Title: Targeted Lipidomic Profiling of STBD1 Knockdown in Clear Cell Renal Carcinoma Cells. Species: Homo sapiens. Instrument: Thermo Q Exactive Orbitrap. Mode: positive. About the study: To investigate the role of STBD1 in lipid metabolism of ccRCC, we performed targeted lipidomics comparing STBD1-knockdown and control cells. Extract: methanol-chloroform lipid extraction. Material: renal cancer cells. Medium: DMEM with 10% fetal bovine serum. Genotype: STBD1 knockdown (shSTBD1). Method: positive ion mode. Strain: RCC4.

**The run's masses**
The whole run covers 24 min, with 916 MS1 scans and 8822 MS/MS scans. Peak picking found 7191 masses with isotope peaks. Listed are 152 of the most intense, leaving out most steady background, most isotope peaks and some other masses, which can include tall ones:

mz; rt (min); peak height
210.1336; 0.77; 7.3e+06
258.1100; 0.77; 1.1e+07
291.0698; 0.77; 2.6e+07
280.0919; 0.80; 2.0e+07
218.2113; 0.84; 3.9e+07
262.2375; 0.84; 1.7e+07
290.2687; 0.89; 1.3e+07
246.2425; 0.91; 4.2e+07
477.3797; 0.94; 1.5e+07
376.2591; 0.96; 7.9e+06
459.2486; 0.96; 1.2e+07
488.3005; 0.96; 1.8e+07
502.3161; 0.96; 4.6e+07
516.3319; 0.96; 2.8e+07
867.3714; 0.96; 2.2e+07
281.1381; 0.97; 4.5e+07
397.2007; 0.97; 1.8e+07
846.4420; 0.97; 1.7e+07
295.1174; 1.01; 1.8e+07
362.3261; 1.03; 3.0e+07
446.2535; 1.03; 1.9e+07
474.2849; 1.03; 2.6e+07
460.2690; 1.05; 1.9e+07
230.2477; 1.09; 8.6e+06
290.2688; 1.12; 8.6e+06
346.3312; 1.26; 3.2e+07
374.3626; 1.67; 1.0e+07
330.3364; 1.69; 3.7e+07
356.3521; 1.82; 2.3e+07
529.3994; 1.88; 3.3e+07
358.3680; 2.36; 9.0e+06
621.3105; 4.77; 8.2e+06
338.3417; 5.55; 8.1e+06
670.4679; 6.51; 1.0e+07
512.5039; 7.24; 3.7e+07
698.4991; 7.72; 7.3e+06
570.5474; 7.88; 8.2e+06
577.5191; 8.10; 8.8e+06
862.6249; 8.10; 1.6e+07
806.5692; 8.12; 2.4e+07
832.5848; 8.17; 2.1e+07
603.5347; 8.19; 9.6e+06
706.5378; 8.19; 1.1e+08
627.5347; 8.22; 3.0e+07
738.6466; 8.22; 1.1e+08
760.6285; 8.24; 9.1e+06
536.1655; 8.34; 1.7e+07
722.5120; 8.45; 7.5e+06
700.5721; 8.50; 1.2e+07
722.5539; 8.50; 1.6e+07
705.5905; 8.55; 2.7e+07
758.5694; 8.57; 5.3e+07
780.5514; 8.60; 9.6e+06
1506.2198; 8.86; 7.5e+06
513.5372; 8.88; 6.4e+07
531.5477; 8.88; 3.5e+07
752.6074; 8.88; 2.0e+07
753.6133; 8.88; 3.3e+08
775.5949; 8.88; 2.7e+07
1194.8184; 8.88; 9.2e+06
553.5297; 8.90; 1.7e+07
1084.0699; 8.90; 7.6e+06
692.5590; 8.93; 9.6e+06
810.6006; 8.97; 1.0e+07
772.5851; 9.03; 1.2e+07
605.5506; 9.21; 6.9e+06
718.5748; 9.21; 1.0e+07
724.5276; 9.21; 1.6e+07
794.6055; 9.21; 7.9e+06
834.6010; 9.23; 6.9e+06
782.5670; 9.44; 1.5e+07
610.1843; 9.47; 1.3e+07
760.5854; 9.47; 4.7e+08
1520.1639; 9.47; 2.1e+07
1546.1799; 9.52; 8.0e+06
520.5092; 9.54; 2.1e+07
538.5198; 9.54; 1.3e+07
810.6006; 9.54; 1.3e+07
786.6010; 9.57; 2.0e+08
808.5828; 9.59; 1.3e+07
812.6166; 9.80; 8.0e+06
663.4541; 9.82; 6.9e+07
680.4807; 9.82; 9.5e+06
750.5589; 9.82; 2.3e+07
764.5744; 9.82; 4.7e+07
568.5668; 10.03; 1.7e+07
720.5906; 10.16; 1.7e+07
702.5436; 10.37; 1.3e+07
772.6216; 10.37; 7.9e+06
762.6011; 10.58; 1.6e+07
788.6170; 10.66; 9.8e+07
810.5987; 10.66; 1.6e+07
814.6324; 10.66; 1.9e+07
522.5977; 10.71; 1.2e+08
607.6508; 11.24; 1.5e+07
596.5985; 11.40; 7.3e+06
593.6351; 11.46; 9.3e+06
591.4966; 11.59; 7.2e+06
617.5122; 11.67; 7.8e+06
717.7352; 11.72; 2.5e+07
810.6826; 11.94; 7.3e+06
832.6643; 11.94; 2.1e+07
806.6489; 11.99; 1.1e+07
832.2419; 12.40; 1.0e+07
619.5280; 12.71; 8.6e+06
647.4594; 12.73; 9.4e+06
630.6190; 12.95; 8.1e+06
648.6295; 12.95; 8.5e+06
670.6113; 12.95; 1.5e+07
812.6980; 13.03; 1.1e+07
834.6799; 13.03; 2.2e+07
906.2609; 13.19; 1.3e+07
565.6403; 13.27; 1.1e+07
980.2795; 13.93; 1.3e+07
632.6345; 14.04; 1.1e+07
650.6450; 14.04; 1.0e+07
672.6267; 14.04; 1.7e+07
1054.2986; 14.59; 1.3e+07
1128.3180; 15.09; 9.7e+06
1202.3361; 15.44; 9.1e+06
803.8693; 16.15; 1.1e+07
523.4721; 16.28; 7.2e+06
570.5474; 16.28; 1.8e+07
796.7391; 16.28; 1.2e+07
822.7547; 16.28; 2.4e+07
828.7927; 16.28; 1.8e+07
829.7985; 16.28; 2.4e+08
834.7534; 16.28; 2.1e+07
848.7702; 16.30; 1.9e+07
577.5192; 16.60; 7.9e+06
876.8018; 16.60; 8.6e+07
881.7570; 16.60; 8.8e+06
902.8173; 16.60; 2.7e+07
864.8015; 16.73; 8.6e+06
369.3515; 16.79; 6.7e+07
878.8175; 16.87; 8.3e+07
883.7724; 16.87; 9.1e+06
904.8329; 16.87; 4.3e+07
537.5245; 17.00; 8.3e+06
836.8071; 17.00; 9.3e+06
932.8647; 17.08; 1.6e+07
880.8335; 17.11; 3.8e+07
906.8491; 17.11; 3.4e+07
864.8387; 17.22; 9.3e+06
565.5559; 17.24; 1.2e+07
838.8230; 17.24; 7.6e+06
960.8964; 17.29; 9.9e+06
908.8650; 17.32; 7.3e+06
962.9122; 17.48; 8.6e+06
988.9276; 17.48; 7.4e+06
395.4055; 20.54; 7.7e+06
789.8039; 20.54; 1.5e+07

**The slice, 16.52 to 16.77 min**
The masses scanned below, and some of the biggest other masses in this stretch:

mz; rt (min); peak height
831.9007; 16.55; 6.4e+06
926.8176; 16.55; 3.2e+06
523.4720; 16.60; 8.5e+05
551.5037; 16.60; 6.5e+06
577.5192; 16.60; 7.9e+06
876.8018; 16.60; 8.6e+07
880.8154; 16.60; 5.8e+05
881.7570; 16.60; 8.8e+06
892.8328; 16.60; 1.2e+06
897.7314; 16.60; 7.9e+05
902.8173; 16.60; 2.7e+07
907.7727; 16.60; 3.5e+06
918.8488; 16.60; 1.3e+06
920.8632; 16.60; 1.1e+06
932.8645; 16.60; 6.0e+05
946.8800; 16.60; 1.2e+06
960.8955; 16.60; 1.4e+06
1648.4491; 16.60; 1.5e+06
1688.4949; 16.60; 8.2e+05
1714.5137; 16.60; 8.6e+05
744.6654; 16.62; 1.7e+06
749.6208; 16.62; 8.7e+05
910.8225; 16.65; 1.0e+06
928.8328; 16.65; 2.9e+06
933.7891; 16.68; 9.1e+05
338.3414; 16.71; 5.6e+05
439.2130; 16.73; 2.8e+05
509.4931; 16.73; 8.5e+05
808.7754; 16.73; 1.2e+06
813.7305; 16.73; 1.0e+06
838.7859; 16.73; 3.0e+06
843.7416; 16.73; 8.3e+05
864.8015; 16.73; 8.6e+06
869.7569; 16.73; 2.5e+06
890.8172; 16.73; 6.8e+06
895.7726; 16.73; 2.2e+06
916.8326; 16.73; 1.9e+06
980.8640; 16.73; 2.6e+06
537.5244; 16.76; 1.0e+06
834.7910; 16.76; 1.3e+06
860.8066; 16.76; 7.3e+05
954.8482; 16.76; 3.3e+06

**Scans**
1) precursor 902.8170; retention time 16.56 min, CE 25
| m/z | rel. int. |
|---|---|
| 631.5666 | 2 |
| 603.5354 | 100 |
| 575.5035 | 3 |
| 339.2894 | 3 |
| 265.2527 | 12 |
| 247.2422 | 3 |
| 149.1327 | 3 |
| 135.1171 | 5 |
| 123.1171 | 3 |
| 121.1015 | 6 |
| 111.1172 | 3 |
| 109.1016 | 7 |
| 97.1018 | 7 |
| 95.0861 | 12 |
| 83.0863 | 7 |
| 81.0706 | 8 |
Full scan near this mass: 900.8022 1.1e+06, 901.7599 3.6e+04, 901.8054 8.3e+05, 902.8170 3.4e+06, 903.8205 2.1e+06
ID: Lipid: TG 54:3 (C57H104O6, [M+NH4]+).
Peak formulas, by exact mass: 135.1171 C10H15+; 121.1015 C9H13+; 109.1016 C8H13+; 97.1018 C7H13+; 95.0861 C7H11+; 83.0863 C6H11+; 81.0706 C6H9+

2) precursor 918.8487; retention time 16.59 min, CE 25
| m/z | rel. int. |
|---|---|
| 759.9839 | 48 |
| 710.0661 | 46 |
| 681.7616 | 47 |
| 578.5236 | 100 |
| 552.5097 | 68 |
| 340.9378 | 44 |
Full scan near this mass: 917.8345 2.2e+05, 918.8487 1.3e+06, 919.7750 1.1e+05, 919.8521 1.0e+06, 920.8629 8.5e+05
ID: Tentative composition C58H112NO6+.

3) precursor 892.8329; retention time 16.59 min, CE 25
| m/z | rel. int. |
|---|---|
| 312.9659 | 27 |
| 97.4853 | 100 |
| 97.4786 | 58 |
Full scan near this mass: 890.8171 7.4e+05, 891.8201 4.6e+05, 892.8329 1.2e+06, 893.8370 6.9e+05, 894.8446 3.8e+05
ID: Tentative composition C56H110NO6+. A better scan would help confirm this. Much of the strong signal is not assigned to this ion.

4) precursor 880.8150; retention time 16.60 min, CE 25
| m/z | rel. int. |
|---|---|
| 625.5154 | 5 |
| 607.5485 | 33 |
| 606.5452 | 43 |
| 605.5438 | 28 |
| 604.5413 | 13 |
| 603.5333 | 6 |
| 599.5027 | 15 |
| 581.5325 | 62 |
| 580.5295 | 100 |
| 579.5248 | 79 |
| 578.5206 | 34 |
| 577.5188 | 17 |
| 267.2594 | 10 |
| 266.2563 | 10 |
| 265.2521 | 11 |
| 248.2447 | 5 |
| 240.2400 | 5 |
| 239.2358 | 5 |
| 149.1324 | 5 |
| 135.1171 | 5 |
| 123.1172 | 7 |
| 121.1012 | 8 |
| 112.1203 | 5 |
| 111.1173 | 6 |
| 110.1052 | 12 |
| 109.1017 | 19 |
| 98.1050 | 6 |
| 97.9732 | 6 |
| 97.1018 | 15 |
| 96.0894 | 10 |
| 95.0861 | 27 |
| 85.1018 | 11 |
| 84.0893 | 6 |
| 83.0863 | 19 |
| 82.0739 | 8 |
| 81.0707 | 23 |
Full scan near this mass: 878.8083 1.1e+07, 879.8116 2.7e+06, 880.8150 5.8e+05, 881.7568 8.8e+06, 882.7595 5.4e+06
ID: Fragments with one fitting formula: 135.1171 C10H15+, 123.1172 C9H15+, 111.1173 C8H15+, 109.1017 C8H13+, 97.1018 C7H13+, 95.0861 C7H11+, 85.1018 C6H13+, 83.0863 C6H11+, 81.0707 C6H9+.

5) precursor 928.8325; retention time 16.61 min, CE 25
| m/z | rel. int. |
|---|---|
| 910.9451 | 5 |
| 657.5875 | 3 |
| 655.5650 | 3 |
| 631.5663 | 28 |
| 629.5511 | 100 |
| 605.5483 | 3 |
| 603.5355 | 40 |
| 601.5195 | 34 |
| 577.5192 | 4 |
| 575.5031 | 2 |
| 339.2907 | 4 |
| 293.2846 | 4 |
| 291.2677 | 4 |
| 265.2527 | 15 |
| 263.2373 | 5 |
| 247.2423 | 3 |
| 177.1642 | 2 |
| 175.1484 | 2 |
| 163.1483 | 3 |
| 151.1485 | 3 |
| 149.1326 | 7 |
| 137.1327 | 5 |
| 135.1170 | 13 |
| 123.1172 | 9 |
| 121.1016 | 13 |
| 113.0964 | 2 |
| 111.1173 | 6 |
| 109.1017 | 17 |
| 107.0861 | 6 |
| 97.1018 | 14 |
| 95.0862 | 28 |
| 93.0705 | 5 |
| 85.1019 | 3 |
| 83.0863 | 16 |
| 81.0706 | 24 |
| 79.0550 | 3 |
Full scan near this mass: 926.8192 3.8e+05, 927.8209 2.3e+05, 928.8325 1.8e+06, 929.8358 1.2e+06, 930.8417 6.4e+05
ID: Level 3: TG 56:4 | C59H106O6 | [M+NH4]+. Sum composition; the individual chains are not resolved.
Peak formulas, by exact mass: 339.2907 C21H39O3+; 293.2846 C20H37O+; 263.2373 C18H31O+; 149.1326 C11H17+; 137.1327 C10H17+; 135.1170 C10H15+; 123.1172 C9H15+; 121.1016 C9H13+; 111.1173 C8H15+; 109.1017 C8H13+; 107.0861 C8H11+; 97.1018 C7H13+; 95.0862 C7H11+; 93.0705 C7H9+; 83.0863 C6H11+; 81.0706 C6H9+

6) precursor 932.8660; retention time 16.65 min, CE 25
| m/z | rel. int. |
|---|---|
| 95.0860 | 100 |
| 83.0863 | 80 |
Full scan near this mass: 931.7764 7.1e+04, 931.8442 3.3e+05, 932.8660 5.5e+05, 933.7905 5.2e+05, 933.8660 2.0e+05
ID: Tentative composition C59H114NO6+.
Peak formulas, by exact mass: 95.0860 C7H11+; 83.0863 C6H11+

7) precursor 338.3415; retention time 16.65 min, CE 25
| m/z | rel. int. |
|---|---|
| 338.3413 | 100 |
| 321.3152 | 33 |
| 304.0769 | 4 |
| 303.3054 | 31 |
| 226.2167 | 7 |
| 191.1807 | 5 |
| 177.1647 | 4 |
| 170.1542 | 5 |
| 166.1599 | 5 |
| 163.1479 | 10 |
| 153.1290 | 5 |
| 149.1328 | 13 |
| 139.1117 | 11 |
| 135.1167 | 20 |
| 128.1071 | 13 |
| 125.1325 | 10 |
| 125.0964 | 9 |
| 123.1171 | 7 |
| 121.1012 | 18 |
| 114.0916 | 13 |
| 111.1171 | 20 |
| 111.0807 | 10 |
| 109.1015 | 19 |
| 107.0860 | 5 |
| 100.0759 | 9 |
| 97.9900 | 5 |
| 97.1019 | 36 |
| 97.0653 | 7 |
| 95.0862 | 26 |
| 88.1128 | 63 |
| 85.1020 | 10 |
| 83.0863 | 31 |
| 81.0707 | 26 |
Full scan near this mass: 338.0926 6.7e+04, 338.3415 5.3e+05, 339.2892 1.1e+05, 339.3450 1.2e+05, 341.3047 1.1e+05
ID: Mass differences fit H2O + NH3 to 303.3054. Fragments with one fitting formula: 166.1599 C11H20N+, 125.1325 C9H17+, 125.0964 C8H13O+, 123.1171 C9H15+, 121.1012 C9H13+, 114.0916 C6H12NO+, 111.1171 C8H15+, 111.0807 C7H11O+, 109.1015 C8H13+, 107.0860 C8H11+, 100.0759 C5H10NO+, 97.1019 C7H13+, 97.0653 C6H9O+, 95.0862 C7H11+, 88.1128 C5H14N+, 85.1020 C6H13+, 83.0863 C6H11+, 81.0707 C6H9+.

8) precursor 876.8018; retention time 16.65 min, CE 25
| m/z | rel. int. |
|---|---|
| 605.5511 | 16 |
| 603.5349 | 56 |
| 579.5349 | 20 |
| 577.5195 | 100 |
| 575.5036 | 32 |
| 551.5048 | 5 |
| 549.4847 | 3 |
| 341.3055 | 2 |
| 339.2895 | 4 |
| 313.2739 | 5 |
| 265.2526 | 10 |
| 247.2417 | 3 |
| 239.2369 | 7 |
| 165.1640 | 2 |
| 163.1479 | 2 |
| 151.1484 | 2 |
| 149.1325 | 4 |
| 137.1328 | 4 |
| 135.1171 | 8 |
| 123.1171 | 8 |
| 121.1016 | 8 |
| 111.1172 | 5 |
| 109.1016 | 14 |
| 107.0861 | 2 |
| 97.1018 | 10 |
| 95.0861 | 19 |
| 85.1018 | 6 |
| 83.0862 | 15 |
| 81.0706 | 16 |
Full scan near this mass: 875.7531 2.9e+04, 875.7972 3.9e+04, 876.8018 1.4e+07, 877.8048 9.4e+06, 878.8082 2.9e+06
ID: triacylglycerol; TG 52:2; C55H102O6; [M+NH4]+.
Peak formulas, by exact mass: 551.5048 C35H67O4+; 135.1171 C10H15+; 123.1171 C9H15+; 121.1016 C9H13+; 111.1172 C8H15+; 109.1016 C8H13+; 97.1018 C7H13+; 95.0861 C7H11+; 85.1018 C6H13+; 83.0862 C6H11+; 81.0706 C6H9+

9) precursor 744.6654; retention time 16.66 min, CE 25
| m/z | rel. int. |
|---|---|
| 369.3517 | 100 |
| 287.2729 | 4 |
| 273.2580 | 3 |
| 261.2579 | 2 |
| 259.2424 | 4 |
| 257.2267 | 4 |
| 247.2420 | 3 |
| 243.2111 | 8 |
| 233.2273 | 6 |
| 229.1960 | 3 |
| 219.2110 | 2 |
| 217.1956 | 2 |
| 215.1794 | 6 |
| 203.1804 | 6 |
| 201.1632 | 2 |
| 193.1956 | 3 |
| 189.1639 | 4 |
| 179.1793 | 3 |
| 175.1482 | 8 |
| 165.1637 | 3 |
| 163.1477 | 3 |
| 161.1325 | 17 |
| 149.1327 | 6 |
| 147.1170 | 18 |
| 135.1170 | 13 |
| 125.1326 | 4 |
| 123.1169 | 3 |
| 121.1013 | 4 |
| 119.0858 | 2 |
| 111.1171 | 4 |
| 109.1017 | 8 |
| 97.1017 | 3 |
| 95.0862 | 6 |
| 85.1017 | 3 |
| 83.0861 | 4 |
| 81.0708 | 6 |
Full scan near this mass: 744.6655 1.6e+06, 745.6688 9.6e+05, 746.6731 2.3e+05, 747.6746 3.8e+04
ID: CE 24:5, C51H82O2, [M+NH4]+; cholesteryl ester by its class-specific fragments.
Peak formulas, by exact mass: 259.2424 C19H31+; 243.2111 C18H27+; 233.2273 C17H29+; 203.1804 C15H23+; 189.1639 C14H21+; 175.1482 C13H19+; 161.1325 C12H17+; 149.1327 C11H17+; 147.1170 C11H15+; 135.1170 C10H15+; 109.1017 C8H13+; 95.0862 C7H11+; 83.0861 C6H11+; 81.0708 C6H9+

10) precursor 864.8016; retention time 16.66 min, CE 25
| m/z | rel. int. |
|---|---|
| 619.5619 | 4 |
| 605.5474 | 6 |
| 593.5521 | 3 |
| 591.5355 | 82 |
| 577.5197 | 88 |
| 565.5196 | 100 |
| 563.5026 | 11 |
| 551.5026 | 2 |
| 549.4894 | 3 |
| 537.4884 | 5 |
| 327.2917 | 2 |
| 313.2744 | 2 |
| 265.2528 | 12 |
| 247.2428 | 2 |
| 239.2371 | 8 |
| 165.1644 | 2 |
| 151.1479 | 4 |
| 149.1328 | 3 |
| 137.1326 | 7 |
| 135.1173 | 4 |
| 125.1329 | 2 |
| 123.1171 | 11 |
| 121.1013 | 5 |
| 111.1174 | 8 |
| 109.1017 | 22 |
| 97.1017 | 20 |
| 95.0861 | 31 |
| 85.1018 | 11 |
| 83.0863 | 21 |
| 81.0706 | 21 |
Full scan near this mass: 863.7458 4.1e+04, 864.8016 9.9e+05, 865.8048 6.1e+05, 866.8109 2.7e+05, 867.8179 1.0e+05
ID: Lipid: TG 51:1 (C54H102O6, [M+NH4]+). Sum composition; the individual chains are not resolved.
Peak formulas, by exact mass: 137.1326 C10H17+; 123.1171 C9H15+; 121.1013 C9H13+; 111.1174 C8H15+; 109.1017 C8H13+; 97.1017 C7H13+; 95.0861 C7H11+; 85.1018 C6H13+; 83.0863 C6H11+; 81.0706 C6H9+

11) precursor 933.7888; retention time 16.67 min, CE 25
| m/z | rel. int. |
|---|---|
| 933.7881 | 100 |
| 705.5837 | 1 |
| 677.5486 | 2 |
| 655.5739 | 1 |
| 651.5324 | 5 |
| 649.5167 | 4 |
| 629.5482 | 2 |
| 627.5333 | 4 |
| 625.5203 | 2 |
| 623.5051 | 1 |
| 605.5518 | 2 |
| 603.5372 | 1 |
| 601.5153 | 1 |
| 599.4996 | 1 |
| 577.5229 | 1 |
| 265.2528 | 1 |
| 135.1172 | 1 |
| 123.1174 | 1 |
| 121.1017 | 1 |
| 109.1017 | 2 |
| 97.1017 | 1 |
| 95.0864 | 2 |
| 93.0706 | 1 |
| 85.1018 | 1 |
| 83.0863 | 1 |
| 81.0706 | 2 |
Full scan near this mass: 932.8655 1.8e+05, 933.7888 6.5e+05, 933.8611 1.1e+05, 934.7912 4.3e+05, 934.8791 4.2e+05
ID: Appears at about the same time as scan 5, and together they fit one molecule, C59H106O6, as [M+NH4]+ there and [M+Na]+ here. The ion is then C59H106NaO6+.
Peak formulas, by exact mass: 933.7881 precursor; 705.5837 C45H78NaO4+; 627.5333 C39H72NaO4+; 577.5229 C37H69O4+; 135.1172 C10H15+; 123.1174 C9H15+; 121.1017 C9H13+; 109.1017 C8H13+; 97.1017 C7H13+; 95.0864 C7H11+; 93.0706 C7H9+; 85.1018 C6H13+; 83.0863 C6H11+; 81.0706 C6H9+

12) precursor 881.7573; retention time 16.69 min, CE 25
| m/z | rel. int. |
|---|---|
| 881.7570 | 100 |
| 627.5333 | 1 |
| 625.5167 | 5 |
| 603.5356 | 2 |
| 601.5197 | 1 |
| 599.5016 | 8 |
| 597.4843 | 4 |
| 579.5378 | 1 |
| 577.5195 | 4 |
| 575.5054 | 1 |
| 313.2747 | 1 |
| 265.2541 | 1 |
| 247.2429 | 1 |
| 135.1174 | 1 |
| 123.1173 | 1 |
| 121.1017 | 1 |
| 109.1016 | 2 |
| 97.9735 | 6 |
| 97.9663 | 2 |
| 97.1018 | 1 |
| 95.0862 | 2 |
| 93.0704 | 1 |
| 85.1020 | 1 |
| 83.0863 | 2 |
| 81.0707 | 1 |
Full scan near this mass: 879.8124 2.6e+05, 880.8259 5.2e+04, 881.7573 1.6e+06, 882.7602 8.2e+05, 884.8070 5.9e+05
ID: Appears at about the same time as scan 8, and the two masses fit one molecule, C55H102O6, as [M+NH4]+ there and [M+Na]+ here. So this ion is probably C55H102NaO6+.

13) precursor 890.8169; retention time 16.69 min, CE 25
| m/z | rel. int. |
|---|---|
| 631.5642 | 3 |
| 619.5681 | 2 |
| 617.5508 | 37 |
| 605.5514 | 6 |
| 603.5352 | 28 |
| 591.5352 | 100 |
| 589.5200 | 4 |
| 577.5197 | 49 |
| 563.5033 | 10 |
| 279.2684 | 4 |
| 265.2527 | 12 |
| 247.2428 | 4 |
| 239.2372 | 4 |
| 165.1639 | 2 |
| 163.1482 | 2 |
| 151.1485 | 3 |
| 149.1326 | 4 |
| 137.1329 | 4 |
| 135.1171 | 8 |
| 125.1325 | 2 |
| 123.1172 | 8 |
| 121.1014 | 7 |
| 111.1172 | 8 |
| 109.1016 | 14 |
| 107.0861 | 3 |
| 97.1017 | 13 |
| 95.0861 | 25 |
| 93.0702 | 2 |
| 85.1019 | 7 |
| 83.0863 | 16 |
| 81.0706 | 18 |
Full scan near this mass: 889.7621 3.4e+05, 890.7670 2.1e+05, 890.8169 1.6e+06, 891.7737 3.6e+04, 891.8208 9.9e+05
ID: triacylglycerol; TG 53:2; C56H104O6; [M+NH4]+.
Peak formulas, by exact mass: 605.5514 C39H73O4+; 149.1326 C11H17+; 137.1329 C10H17+; 135.1171 C10H15+; 123.1172 C9H15+; 121.1014 C9H13+; 111.1172 C8H15+; 109.1016 C8H13+; 97.1017 C7H13+; 95.0861 C7H11+; 85.1019 C6H13+; 83.0863 C6H11+; 81.0706 C6H9+

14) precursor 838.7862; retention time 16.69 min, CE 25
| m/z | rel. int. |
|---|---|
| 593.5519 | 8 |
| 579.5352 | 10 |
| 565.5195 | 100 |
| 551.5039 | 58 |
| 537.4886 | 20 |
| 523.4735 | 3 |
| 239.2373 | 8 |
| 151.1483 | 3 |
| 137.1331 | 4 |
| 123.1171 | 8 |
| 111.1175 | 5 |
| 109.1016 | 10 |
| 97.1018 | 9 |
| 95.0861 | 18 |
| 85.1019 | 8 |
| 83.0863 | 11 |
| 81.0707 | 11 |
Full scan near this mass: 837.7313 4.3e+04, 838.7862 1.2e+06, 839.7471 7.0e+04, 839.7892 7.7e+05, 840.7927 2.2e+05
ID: triacylglycerol; TG 49:0; C52H100O6; [M+NH4]+. Sum composition; the individual chains are not resolved.
Peak formulas, by exact mass: 593.5519 C38H73O4+; 537.4886 C34H65O4+; 239.2373 C16H31O+; 137.1331 C10H17+; 123.1171 C9H15+; 111.1175 C8H15+; 109.1016 C8H13+; 97.1018 C7H13+; 95.0861 C7H11+; 85.1019 C6H13+; 83.0863 C6H11+; 81.0707 C6H9+

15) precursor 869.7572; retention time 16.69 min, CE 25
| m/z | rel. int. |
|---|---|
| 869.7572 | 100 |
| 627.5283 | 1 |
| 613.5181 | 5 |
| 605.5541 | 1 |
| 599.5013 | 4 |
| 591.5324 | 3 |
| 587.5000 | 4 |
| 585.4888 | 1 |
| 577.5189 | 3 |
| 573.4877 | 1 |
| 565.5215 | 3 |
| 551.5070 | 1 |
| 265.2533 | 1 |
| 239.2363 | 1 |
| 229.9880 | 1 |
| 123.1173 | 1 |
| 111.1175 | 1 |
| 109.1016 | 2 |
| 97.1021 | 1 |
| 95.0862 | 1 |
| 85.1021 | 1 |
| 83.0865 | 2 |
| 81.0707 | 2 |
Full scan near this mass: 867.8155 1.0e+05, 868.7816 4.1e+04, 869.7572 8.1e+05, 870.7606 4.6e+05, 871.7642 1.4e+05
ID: Appears at about the same time as scan 10, and the two masses fit one molecule, C54H102O6, as [M+NH4]+ there and [M+Na]+ here. So this ion is probably C54H102NaO6+.
Peak formulas, by exact mass: 869.7572 precursor; 613.5181 C38H70NaO4+; 605.5541 C39H73O4+; 585.4888 C36H66NaO4+; 577.5189 C35H70NaO4+; 573.4877 C35H66NaO4+; 551.5070 C35H67O4+; 265.2533 C18H33O+; 123.1173 C9H15+; 111.1175 C8H15+; 109.1016 C8H13+; 97.1021 C7H13+; 95.0862 C7H11+; 85.1021 C6H13+; 83.0865 C6H11+; 81.0707 C6H9+

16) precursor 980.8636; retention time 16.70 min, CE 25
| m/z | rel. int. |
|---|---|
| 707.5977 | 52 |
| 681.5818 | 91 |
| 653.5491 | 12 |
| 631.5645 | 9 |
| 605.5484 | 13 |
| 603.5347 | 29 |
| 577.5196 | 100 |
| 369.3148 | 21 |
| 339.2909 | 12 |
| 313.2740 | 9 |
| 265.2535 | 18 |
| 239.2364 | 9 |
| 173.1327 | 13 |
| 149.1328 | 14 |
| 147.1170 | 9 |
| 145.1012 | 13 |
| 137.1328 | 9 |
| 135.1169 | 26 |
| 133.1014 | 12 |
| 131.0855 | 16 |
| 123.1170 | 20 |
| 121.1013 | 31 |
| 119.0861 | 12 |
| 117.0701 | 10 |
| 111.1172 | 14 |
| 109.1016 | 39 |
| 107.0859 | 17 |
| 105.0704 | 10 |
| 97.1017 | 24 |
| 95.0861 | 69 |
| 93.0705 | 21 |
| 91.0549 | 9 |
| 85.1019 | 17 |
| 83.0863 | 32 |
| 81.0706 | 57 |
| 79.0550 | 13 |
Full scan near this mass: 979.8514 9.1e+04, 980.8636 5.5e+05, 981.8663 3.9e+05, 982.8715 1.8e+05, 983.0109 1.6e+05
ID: triacylglycerol; TG 60:6; C63H110O6; [M+NH4]+. Only the total of carbons and double bonds is known.
Peak formulas, by exact mass: 339.2909 C21H39O3+; 265.2535 C18H33O+; 173.1327 C13H17+; 149.1328 C11H17+; 147.1170 C11H15+; 145.1012 C11H13+; 137.1328 C10H17+; 135.1169 C10H15+; 133.1014 C10H13+; 131.0855 C10H11+; 123.1170 C9H15+; 121.1013 C9H13+; 119.0861 C9H11+; 117.0701 C9H9+; 111.1172 C8H15+; 109.1016 C8H13+; 107.0859 C8H11+; 105.0704 C8H9+; 97.1017 C7H13+; 95.0861 C7H11+; 93.0705 C7H9+; 91.0549 C7H7+; 85.1019 C6H13+; 83.0863 C6H11+; 81.0706 C6H9+; 79.0550 C6H7+

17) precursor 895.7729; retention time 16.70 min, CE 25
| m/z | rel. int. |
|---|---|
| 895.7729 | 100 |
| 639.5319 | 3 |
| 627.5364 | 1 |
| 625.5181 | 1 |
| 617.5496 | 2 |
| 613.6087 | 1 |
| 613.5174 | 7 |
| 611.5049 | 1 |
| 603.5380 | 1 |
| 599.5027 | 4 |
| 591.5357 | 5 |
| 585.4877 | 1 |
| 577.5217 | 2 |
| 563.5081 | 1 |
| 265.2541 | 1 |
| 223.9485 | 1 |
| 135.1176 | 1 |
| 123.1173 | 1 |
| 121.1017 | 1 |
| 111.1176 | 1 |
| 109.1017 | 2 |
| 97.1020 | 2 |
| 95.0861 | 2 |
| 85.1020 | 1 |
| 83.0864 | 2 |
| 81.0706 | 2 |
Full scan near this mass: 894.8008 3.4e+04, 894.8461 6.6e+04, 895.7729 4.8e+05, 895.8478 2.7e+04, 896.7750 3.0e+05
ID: Appears at about the same time as scan 13, and together they fit one molecule, C56H104O6, as [M+NH4]+ there and [M+Na]+ here. The ion is then C56H104NaO6+.
Peak formulas, by exact mass: 895.7729 precursor; 625.5181 C39H70NaO4+; 617.5496 C38H74NaO4+; 611.5049 C38H68NaO4+; 603.5380 C39H71O4+; 599.5027 C37H68NaO4+; 585.4877 C36H66NaO4+; 563.5081 C36H67O4+; 265.2541 C18H33O+; 135.1176 C10H15+; 123.1173 C9H15+; 121.1017 C9H13+; 111.1176 C8H15+; 109.1017 C8H13+; 97.1020 C7H13+; 95.0861 C7H11+; 85.1020 C6H13+; 83.0864 C6H11+; 81.0706 C6H9+

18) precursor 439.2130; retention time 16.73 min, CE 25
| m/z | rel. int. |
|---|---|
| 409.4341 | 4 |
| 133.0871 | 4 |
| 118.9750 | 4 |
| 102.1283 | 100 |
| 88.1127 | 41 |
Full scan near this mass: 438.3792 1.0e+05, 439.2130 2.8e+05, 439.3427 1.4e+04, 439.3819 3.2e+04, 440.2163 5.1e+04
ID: Fragments with one fitting formula: 102.1283 C6H16N+, 88.1127 C5H14N+.

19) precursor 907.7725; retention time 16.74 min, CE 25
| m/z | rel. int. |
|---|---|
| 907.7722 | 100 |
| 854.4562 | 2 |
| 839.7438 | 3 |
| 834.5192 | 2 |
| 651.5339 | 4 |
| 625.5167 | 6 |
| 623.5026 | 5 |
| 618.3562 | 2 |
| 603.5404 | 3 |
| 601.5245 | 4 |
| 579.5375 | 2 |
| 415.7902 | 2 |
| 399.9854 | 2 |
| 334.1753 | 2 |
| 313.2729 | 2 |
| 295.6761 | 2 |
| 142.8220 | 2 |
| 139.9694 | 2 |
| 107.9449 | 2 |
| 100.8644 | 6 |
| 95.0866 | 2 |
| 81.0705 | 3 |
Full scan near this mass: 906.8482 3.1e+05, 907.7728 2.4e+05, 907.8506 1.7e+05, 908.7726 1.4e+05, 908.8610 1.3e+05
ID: Elutes with scan 1, and the two masses fit one molecule, C57H104O6, as [M+NH4]+ there and [M+Na]+ here. The ion is then C57H104NaO6+.

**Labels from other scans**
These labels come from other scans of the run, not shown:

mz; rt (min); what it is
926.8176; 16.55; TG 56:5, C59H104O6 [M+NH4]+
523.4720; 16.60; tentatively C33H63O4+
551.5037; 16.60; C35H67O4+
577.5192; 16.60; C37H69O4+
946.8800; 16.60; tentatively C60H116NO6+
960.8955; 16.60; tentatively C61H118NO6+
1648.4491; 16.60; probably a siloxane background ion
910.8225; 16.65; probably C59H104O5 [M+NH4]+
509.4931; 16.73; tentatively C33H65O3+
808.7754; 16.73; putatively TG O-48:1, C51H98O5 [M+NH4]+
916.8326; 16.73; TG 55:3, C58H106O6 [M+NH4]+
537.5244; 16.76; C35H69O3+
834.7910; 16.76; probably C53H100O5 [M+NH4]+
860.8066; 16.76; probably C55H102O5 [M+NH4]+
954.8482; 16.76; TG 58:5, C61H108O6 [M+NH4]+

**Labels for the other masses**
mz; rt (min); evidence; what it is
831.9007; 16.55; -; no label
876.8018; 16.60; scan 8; TG 52:2, C55H102O6 [M+NH4]+
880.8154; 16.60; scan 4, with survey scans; probably an isotope peak of 876.8018
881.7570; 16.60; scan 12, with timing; probably [M+Na]+ of the molecule that gives 876.8018 (TG 52:2)
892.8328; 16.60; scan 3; tentatively C56H110NO6+ (the spectrum may be mixed)
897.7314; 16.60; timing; probably [M+K]+ of the molecule that gives 876.8018 (TG 52:2)
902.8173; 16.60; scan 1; TG 54:3, C57H104O6 [M+NH4]+
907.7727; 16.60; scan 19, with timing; probably [M+Na]+ of the molecule that gives 902.8173 (TG 54:3)
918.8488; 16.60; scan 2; tentatively C58H112NO6+
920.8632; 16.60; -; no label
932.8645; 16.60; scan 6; tentatively C59H114NO6+
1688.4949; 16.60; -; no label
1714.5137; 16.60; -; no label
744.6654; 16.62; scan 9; CE 24:5, C51H82O2 [M+NH4]+
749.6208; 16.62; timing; probably [M+Na]+ of the molecule that gives 744.6654 (CE 24:5)
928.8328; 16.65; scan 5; TG 56:4, C59H106O6 [M+NH4]+
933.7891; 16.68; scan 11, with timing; probably [M+Na]+ of the molecule that gives 928.8328 (TG 56:4)
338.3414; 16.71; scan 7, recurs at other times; no label (perhaps background, or a peak's tail)
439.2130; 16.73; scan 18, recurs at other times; no label (perhaps background, or a peak's tail)
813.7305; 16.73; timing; probably [M+Na]+ of the molecule that gives 808.7754 (putatively TG O-48:1)
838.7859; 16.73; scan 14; TG 49:0, C52H100O6 [M+NH4]+
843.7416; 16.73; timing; probably [M+Na]+ of the molecule that gives 838.7859 (TG 49:0)
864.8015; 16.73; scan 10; TG 51:1, C54H102O6 [M+NH4]+
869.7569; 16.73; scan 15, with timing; probably [M+Na]+ of the molecule that gives 864.8015 (TG 51:1)
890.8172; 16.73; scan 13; TG 53:2, C56H104O6 [M+NH4]+
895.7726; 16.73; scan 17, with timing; probably [M+Na]+ of the molecule that gives 890.8172 (TG 53:2)
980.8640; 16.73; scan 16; TG 60:6, C63H110O6 [M+NH4]+

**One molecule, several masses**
- At 16.60 min, 3 masses probably come from one molecule, TG 52:2 (C55H102O6): 876.8018 [M+NH4]+, 881.7570 [M+Na]+ and 897.7314 [M+K]+.
- At 16.60 min, 2 masses probably come from one molecule, TG 54:3 (C57H104O6): 902.8173 [M+NH4]+ and 907.7727 [M+Na]+.
- At 16.62 min, 2 masses probably come from one molecule, CE 24:5 (C51H82O2): 744.6654 [M+NH4]+ and 749.6208 [M+Na]+.
- At 16.65 min, 2 masses probably come from one molecule, TG 56:4 (C59H106O6): 928.8328 [M+NH4]+ and 933.7891 [M+Na]+.
- At 16.73 min, 2 masses probably come from one molecule, TG 51:1 (C54H102O6): 864.8015 [M+NH4]+ and 869.7569 [M+Na]+.
- At 16.73 min, 2 masses probably come from one molecule, TG 53:2 (C56H104O6): 890.8172 [M+NH4]+ and 895.7726 [M+Na]+.
- At 16.73 min, 2 masses probably come from one molecule, TG 49:0 (C52H100O6): 838.7859 [M+NH4]+ and 843.7416 [M+Na]+.
- At 16.73 min, 2 masses probably come from one molecule, putatively TG O-48:1 (C51H98O5): 808.7754 [M+NH4]+ and 813.7305 [M+Na]+.